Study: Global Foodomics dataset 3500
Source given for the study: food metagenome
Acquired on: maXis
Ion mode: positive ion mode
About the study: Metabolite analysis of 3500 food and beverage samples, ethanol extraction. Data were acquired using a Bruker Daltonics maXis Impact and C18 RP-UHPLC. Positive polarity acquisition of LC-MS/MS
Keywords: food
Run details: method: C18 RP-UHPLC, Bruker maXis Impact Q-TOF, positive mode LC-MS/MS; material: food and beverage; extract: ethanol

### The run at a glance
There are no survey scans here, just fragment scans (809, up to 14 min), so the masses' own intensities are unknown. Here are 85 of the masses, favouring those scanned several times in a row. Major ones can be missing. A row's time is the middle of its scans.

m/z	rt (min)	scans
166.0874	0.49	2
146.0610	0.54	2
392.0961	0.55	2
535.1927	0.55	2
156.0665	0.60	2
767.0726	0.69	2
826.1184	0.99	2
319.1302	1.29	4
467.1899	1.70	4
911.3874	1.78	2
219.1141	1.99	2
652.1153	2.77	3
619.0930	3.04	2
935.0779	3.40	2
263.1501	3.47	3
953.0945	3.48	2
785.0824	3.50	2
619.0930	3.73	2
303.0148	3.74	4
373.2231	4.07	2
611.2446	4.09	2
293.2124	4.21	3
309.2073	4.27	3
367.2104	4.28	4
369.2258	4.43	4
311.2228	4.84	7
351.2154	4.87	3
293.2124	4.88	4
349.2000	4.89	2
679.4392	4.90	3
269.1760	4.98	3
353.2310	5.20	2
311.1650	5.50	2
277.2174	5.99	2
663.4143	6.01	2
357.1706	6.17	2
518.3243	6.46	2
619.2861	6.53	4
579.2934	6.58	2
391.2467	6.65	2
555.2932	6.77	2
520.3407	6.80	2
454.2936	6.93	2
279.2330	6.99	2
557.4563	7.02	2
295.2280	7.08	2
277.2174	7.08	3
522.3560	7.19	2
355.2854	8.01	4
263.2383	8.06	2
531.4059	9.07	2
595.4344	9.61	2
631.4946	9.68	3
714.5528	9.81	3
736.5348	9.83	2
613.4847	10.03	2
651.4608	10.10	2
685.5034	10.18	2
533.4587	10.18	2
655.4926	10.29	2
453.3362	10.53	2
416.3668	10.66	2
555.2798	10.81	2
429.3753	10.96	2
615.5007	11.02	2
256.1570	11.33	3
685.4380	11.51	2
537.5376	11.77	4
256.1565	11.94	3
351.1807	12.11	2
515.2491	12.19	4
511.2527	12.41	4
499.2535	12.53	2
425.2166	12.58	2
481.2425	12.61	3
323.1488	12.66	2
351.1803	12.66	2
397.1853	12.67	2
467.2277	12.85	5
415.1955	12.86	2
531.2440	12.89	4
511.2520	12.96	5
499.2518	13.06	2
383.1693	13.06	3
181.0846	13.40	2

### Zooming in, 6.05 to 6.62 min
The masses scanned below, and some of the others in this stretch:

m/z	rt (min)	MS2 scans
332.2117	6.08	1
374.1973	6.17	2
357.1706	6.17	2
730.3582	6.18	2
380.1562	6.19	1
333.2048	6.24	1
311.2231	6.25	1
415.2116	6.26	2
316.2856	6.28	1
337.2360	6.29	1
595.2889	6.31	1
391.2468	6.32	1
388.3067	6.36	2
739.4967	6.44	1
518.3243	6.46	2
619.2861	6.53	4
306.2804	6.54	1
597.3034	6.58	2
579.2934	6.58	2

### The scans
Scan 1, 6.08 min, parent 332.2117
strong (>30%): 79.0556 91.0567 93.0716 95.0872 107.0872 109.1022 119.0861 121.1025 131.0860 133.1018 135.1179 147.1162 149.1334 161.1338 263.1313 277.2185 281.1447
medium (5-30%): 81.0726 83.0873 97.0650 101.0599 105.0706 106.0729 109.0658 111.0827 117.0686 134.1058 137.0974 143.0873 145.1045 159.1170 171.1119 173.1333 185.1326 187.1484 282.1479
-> Fragments with one fitting formula: 173.1333 C13H17+, 161.1338 C12H17+, 149.1334 C11H17+, 143.0873 C11H11+, 135.1179 C10H15+, 133.1018 C10H13+, 131.0860 C10H11+, 121.1025 C9H13+, 119.0861 C9H11+, 109.1022 C8H13+, 107.0872 C8H11+, 105.0706 C8H9+, 95.0872 C7H11+, 93.0716 C7H9+, 79.0556 C6H7+. No formula scored well. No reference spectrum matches.

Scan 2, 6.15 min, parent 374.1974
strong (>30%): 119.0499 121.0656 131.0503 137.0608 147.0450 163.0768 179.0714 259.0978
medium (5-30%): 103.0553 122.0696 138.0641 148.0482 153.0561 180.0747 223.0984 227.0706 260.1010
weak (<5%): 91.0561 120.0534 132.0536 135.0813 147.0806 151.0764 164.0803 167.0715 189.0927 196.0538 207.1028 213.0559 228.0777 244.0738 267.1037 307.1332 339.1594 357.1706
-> Likely formula C21H24O5 ([M+NH4]+, ion C21H28NO5+). Confidence 0.98.
Assigned peaks: 103.0553 C8H7+; 119.0499 C8H7O+; 121.0656 C8H9O+; 131.0503 C9H7O+; 135.0813 C9H11O+; 137.0608 C8H9O2+; 147.0450 C9H7O2+; 153.0561 C8H9O3+; 163.0768 C10H11O2+; 179.0714 C10H11O3+ (C11H17NO2 lost); 207.1028 C12H15O3+ (C9H13NO2 lost); 223.0984 C12H15O4+ (C9H13NO lost); 259.0978 C15H15O4+ (C6H13NO lost)
Candidates for C21H24O5 [M+NH4]+, with the chance of each: COc1cccc(CCC(=O)C=CCCc2cc(O)c(O)c(OC)c2)c1 (in silico): 9%; Gingerenone A, COc1cc(CCC=CC(=O)CCc2ccc(O)c(OC)c2)ccc1O: 5%; none of these: 86%

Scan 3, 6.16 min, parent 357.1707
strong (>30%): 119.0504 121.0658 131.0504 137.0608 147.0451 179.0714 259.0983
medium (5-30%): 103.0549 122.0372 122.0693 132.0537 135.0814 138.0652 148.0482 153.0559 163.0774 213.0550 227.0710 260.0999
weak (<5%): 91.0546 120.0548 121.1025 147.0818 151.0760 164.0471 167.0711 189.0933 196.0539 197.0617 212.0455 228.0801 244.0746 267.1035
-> Elutes with scan 2, and together they fit one molecule, C21H24O5, as [M+NH4]+ there and [M+H]+ here. The ion is then C21H25O5+.
Assigned peaks: 91.0546 C7H7+; 103.0549 C8H7+; 119.0504 C8H7O+; 121.0658 C8H9O+; 131.0504 C9H7O+; 135.0814 C9H11O+; 137.0608 C8H9O2+; 147.0451 C9H7O2+; 153.0559 C8H9O3+; 163.0774 C10H11O2+ (C11H14O3 lost); 179.0714 C10H11O3+ (C11H14O2 lost); 213.0550 C13H9O3+ (C8H16O2 lost); 227.0710 C14H11O3+ (C7H14O2 lost); 259.0983 C15H15O4+ (C6H10O lost)

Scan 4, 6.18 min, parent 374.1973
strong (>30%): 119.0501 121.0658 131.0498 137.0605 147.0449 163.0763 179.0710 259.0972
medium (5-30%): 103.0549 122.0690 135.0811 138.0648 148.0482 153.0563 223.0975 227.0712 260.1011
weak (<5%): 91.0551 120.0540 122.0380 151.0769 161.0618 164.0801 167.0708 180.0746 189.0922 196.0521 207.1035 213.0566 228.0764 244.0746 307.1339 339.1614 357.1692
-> Likely formula C21H24O5 ([M+NH4]+, ion C21H28NO5+). Confidence 0.98.
Assigned peaks: 103.0549 C8H7+; 119.0501 C8H7O+; 121.0658 C8H9O+; 131.0498 C9H7O+; 135.0811 C9H11O+; 137.0605 C8H9O2+; 147.0449 C9H7O2+; 153.0563 C8H9O3+; 163.0763 C10H11O2+; 167.0708 C9H11O3+; 179.0710 C10H11O3+ (C11H17NO2 lost); 223.0975 C12H15O4+ (C9H13NO lost); 227.0712 C14H11O3+ (C7H17NO2 lost); 259.0972 C15H15O4+ (C6H13NO lost)
Candidates for C21H24O5 [M+NH4]+, with the chance of each: COc1cccc(CCC(=O)C=CCCc2cc(O)c(O)c(OC)c2)c1 (in silico): 9%; Gingerenone A, COc1cc(CCC=CC(=O)CCc2ccc(O)c(OC)c2)ccc1O: 5%; none of these: 86%

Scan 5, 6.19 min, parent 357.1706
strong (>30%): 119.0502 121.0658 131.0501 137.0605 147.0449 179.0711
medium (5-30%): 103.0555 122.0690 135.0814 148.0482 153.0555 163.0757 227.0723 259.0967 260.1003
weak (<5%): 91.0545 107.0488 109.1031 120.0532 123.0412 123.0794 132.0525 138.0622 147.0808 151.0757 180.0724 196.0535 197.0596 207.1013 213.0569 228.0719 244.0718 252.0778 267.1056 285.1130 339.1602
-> Comes out with scan 2, and the two masses fit one molecule, C21H24O5, as [M+NH4]+ there and [M+H]+ here. So this ion is probably C21H25O5+.
Assigned peaks: 103.0555 C8H7+; 119.0502 C8H7O+; 121.0658 C8H9O+; 131.0501 C9H7O+; 135.0814 C9H11O+; 137.0605 C8H9O2+; 147.0449 C9H7O2+; 153.0555 C8H9O3+; 163.0757 C10H11O2+ (C11H14O3 lost); 179.0711 C10H11O3+ (C11H14O2 lost); 213.0569 C13H9O3+ (C8H16O2 lost); 227.0723 C14H11O3+ (C7H14O2 lost)

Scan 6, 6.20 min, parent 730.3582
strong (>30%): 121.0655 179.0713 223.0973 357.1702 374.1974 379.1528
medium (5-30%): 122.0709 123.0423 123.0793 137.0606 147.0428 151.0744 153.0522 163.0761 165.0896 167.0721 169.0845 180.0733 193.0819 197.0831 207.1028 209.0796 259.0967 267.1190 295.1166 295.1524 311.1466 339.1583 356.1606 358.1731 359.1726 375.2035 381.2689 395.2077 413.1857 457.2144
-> Comes out with scan 2, and together they fit one molecule, C21H24O5, as [M+NH4]+ there and [2M+NH4]+ here. So this ion is probably C42H52NO10+.
Assigned peaks: 121.0655 C8H9O+; 137.0606 C8H9O2+; 163.0761 C10H11O2+; 167.0721 C9H11O3+; 179.0713 C10H11O3+; 197.0831 C10H13O4+; 207.1028 C12H15O3+; 223.0973 C12H15O4+; 267.1190 C21H15+; 295.1524 C23H19+; 311.1466 C23H19O+; 374.1974 C21H28NO5+; 379.1528 C30H19+; 395.2077 C21H31O7+; 413.1857 C20H29O9+

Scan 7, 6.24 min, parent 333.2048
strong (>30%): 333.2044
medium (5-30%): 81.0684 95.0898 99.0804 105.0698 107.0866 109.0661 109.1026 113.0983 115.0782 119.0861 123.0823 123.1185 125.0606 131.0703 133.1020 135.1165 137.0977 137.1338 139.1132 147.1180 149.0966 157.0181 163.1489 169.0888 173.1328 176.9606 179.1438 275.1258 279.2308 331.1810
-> Ion formula probably C18H30NaO4+. A better scan would help confirm this. Confidence 0.68.
Assigned peaks: 99.0804 C6H11O+; 105.0698 C8H9+; 107.0866 C8H11+; 109.0661 C7H9O+; 109.1026 C8H13+; 119.0861 C9H11+; 123.1185 C9H15+; 125.0606 C7H9O2+; 133.1020 C10H13+; 137.0977 C9H13O+ (C9H17NaO3 lost); 137.1338 C10H17+ (C8H13NaO4 lost); 139.1132 C9H15O+ (C9H15NaO3 lost); 147.1180 C11H15+ (C7H15NaO4 lost); 149.0966 C10H13O+ (C8H17NaO3 lost); 163.1489 C12H19+ (C6H11NaO4 lost); 179.1438 C12H19O+ (C6H11NaO3 lost); 333.2044 C18H30NaO4+ (precursor)

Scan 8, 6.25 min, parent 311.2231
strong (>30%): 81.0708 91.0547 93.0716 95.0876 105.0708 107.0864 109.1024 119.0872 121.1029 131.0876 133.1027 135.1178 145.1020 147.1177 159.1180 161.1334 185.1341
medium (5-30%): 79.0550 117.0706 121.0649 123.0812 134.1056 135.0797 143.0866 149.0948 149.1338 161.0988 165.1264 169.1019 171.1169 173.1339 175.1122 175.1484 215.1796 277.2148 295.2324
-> Likely formula C18H30O4 ([M+H]+, ion C18H31O4+). Confidence 0.71.
Assigned peaks: 79.0550 C6H7+; 81.0708 C6H9+; 91.0547 C7H7+; 93.0716 C7H9+; 105.0708 C8H9+; 107.0864 C8H11+; 109.1024 C8H13+; 117.0706 C9H9+; 119.0872 C9H11+ (C9H20O4 lost); 121.0649 C8H9O+ (C10H22O3 lost); 121.1029 C9H13+ (C9H18O4 lost); 131.0876 C10H11+; 133.1027 C10H13+ (C8H18O4 lost); 135.1178 C10H15+ (C8H16O4 lost); 143.0866 C11H11+; 145.1020 C11H13+; 147.1177 C11H15+ (C7H16O4 lost); 149.1338 C11H17+ (C7H14O4 lost); 159.1180 C12H15+; 161.1334 C12H17+ (C6H14O4 lost); 169.1019 C13H13+; 175.1484 C13H19+ (C5H12O4 lost)

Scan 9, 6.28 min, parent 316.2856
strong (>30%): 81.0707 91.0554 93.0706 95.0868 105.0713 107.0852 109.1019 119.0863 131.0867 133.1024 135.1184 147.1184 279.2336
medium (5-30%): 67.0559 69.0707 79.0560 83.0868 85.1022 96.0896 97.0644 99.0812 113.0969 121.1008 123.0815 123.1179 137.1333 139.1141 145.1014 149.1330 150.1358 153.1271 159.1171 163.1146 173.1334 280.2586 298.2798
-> Ion formula probably C18H38NO3+. Confidence 0.86.
Assigned peaks: 69.0707 C5H9+; 81.0707 C6H9+; 83.0868 C6H11+; 85.1022 C6H13+; 91.0554 C7H7+; 93.0706 C7H9+; 95.0868 C7H11+; 99.0812 C6H11O+; 105.0713 C8H9+; 109.1019 C8H13+; 113.0969 C7H13O+; 119.0863 C9H11+; 123.1179 C9H15+; 131.0867 C10H11+; 133.1024 C10H13+; 135.1184 C10H15+; 137.1333 C10H17+; 145.1014 C11H13+; 147.1184 C11H15+; 149.1330 C11H17+; 159.1171 C12H15+; 173.1334 C13H17+

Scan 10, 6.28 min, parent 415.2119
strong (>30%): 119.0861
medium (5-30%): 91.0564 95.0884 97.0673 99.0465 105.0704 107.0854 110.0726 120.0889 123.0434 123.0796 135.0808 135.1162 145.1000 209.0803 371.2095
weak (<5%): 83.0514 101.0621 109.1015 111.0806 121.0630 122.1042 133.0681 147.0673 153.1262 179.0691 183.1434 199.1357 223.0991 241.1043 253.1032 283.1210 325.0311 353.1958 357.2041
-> Ion formula C22H32NaO6+; adduct and structure open. A better scan would help confirm this. Confidence 0.93.
Assigned peaks: 105.0704 C8H9+; 107.0854 C8H11+; 109.1015 C8H13+; 119.0861 C9H11+; 121.0630 C6H10NaO+; 123.0434 C5H8NaO2+; 135.0808 C9H11O+; 179.0691 C8H12NaO3+; 209.0803 C9H14NaO4+; 223.0991 C12H15O4+ (C10H17NaO2 lost); 283.1210 C14H19O6+ (C8H13Na lost)

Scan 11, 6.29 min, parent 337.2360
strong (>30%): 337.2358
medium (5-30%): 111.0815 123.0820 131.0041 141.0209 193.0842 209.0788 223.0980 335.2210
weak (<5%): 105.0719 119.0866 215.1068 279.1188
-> Ion formula probably C18H34NaO4+. A better scan would help confirm this.

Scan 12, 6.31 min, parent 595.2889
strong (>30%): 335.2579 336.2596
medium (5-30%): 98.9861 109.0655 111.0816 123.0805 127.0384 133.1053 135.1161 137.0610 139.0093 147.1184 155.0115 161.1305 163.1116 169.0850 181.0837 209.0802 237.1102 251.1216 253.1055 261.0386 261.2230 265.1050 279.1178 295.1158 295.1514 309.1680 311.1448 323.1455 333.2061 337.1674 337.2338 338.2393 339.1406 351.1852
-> Ion formula probably C27H48O12P+. A better scan would help confirm this.

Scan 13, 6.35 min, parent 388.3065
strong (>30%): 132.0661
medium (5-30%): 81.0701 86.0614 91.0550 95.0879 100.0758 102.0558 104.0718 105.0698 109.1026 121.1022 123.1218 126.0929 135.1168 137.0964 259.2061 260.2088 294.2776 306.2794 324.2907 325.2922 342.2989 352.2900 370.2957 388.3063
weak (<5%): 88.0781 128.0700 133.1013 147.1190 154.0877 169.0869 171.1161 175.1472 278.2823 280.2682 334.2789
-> Likely formula C21H41NO5 ([M+H]+, ion C21H42NO5+). A better scan would help confirm this. Confidence 0.79.
Assigned peaks: 81.0701 C6H9+; 86.0614 C4H8NO+; 91.0550 C7H7+; 100.0758 C5H10NO+; 102.0558 C4H8NO2+; 104.0718 C4H10NO2+; 105.0698 C8H9+; 109.1026 C8H13+; 121.1022 C9H13+; 126.0929 C7H12NO+; 132.0661 C5H10NO3+; 133.1013 C10H13+; 137.0964 C9H13O+; 147.1190 C11H15+; 154.0877 C8H12NO2+; 169.0869 C9H13O3+; 324.2907 C20H38NO2+ (CH2O2 + H2O lost); 334.2789 C21H36NO2+ (3 H2O lost); 388.3063 C21H42NO5+ (precursor)

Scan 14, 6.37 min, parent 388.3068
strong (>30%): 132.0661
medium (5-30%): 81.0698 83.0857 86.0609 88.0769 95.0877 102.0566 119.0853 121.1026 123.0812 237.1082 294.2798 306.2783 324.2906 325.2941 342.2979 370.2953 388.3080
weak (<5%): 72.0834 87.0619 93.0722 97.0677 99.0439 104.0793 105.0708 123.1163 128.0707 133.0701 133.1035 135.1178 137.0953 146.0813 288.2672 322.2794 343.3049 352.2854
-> Likely formula C21H41NO5 ([M+H]+, ion C21H42NO5+). Confidence 0.77.
Assigned peaks: 81.0698 C6H9+; 83.0857 C6H11+; 86.0609 C4H8NO+; 88.0769 C4H10NO+; 102.0566 C4H8NO2+; 105.0708 C8H9+; 121.1026 C9H13+; 132.0661 C5H10NO3+; 135.1178 C10H15+; 294.2798 C19H36NO+ (C2H6O4 lost); 324.2906 C20H38NO2+ (CH2O2 + H2O lost); 352.2854 C21H38NO3+ (2 H2O lost); 388.3080 C21H42NO5+ (precursor)

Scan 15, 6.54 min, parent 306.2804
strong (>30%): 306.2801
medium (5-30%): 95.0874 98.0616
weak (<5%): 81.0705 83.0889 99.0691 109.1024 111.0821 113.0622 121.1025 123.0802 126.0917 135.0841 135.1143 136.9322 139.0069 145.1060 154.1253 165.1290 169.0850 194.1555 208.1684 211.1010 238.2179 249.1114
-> Ion formula C20H36NO+; adduct and structure open.

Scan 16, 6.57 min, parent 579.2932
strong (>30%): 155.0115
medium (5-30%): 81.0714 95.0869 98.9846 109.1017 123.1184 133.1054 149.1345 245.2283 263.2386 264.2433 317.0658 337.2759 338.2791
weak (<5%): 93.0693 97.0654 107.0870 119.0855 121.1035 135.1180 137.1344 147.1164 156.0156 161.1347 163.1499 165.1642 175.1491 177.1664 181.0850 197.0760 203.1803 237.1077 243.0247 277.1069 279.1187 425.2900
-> Ion formula probably C27H48O11P+. Confidence 0.80. Likely class: Glycerophospholipids.
Assigned peaks: 81.0714 C6H9+; 95.0869 C7H11+; 98.9846 H4O4P+; 109.1017 C8H13+; 123.1184 C9H15+; 149.1345 C11H17+; 155.0115 C3H8O5P+; 245.2283 C18H29+; 263.2386 C18H31O+; 317.0658 C9H18O10P+; 337.2759 C21H37O3+

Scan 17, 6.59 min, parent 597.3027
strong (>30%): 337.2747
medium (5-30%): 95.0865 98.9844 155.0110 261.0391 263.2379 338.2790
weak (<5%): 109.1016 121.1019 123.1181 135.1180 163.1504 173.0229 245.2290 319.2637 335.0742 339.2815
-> Tentatively the lipid LPI 18:2 (C27H49O12P, [M+H]+). Confidence 0.67.
Assigned peaks: 95.0865 C7H11+; 98.9844 H4O4P+; 155.0110 C3H8O5P+; 173.0229 C3H10O6P+; 261.0391 C6H14O9P+; 263.2379 C18H31O+; 337.2747 C21H37O3+

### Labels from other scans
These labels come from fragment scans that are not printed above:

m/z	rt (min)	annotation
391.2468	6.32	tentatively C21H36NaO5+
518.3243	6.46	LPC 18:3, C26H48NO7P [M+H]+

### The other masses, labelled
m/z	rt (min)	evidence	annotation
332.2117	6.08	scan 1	unknown
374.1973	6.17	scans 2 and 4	probably C21H24O5 [M+NH4]+
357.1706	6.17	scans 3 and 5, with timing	probably [M+H]+ of the molecule that gives 374.1973 (C21H24O5)
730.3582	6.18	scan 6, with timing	probably [2M+NH4]+ of the molecule that gives 374.1973 (C21H24O5)
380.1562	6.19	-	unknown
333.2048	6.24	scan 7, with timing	probably [M+Na]+ of the molecule that gives 311.2231 (C18H30O4)
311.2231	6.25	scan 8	probably C18H30O4 [M+H]+
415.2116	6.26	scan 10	probably C22H32NaO6+
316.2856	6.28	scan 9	tentatively C18H38NO3+
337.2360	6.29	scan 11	tentatively C18H34NaO4+
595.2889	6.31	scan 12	tentatively C27H48O12P+
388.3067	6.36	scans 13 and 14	probably C21H41NO5 [M+H]+
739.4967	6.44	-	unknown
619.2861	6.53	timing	probably [M+Na]+ of the molecule that gives 597.3034 (tentatively LPI 18:2)
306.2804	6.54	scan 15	probably C20H36NO+
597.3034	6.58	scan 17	tentatively LPI 18:2, C27H49O12P [M+H]+
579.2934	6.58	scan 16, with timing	probably [M+H-H2O]+ of the molecule that gives 597.3034 (tentatively LPI 18:2)

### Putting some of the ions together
- At 6.17 min, 3 masses probably come from one molecule, C21H24O5: 374.1973 [M+NH4]+, 357.1706 [M+H]+ and 730.3582 [2M+NH4]+.
- At 6.25 min, 2 masses probably come from one molecule, C18H30O4: 311.2231 [M+H]+ and 333.2048 [M+Na]+.
- At 6.58 min, 3 masses probably come from one molecule, tentatively LPI 18:2 (C27H49O12P): 597.3034 [M+H]+, 619.2861 [M+Na]+ and 579.2934 [M+H-H2O]+.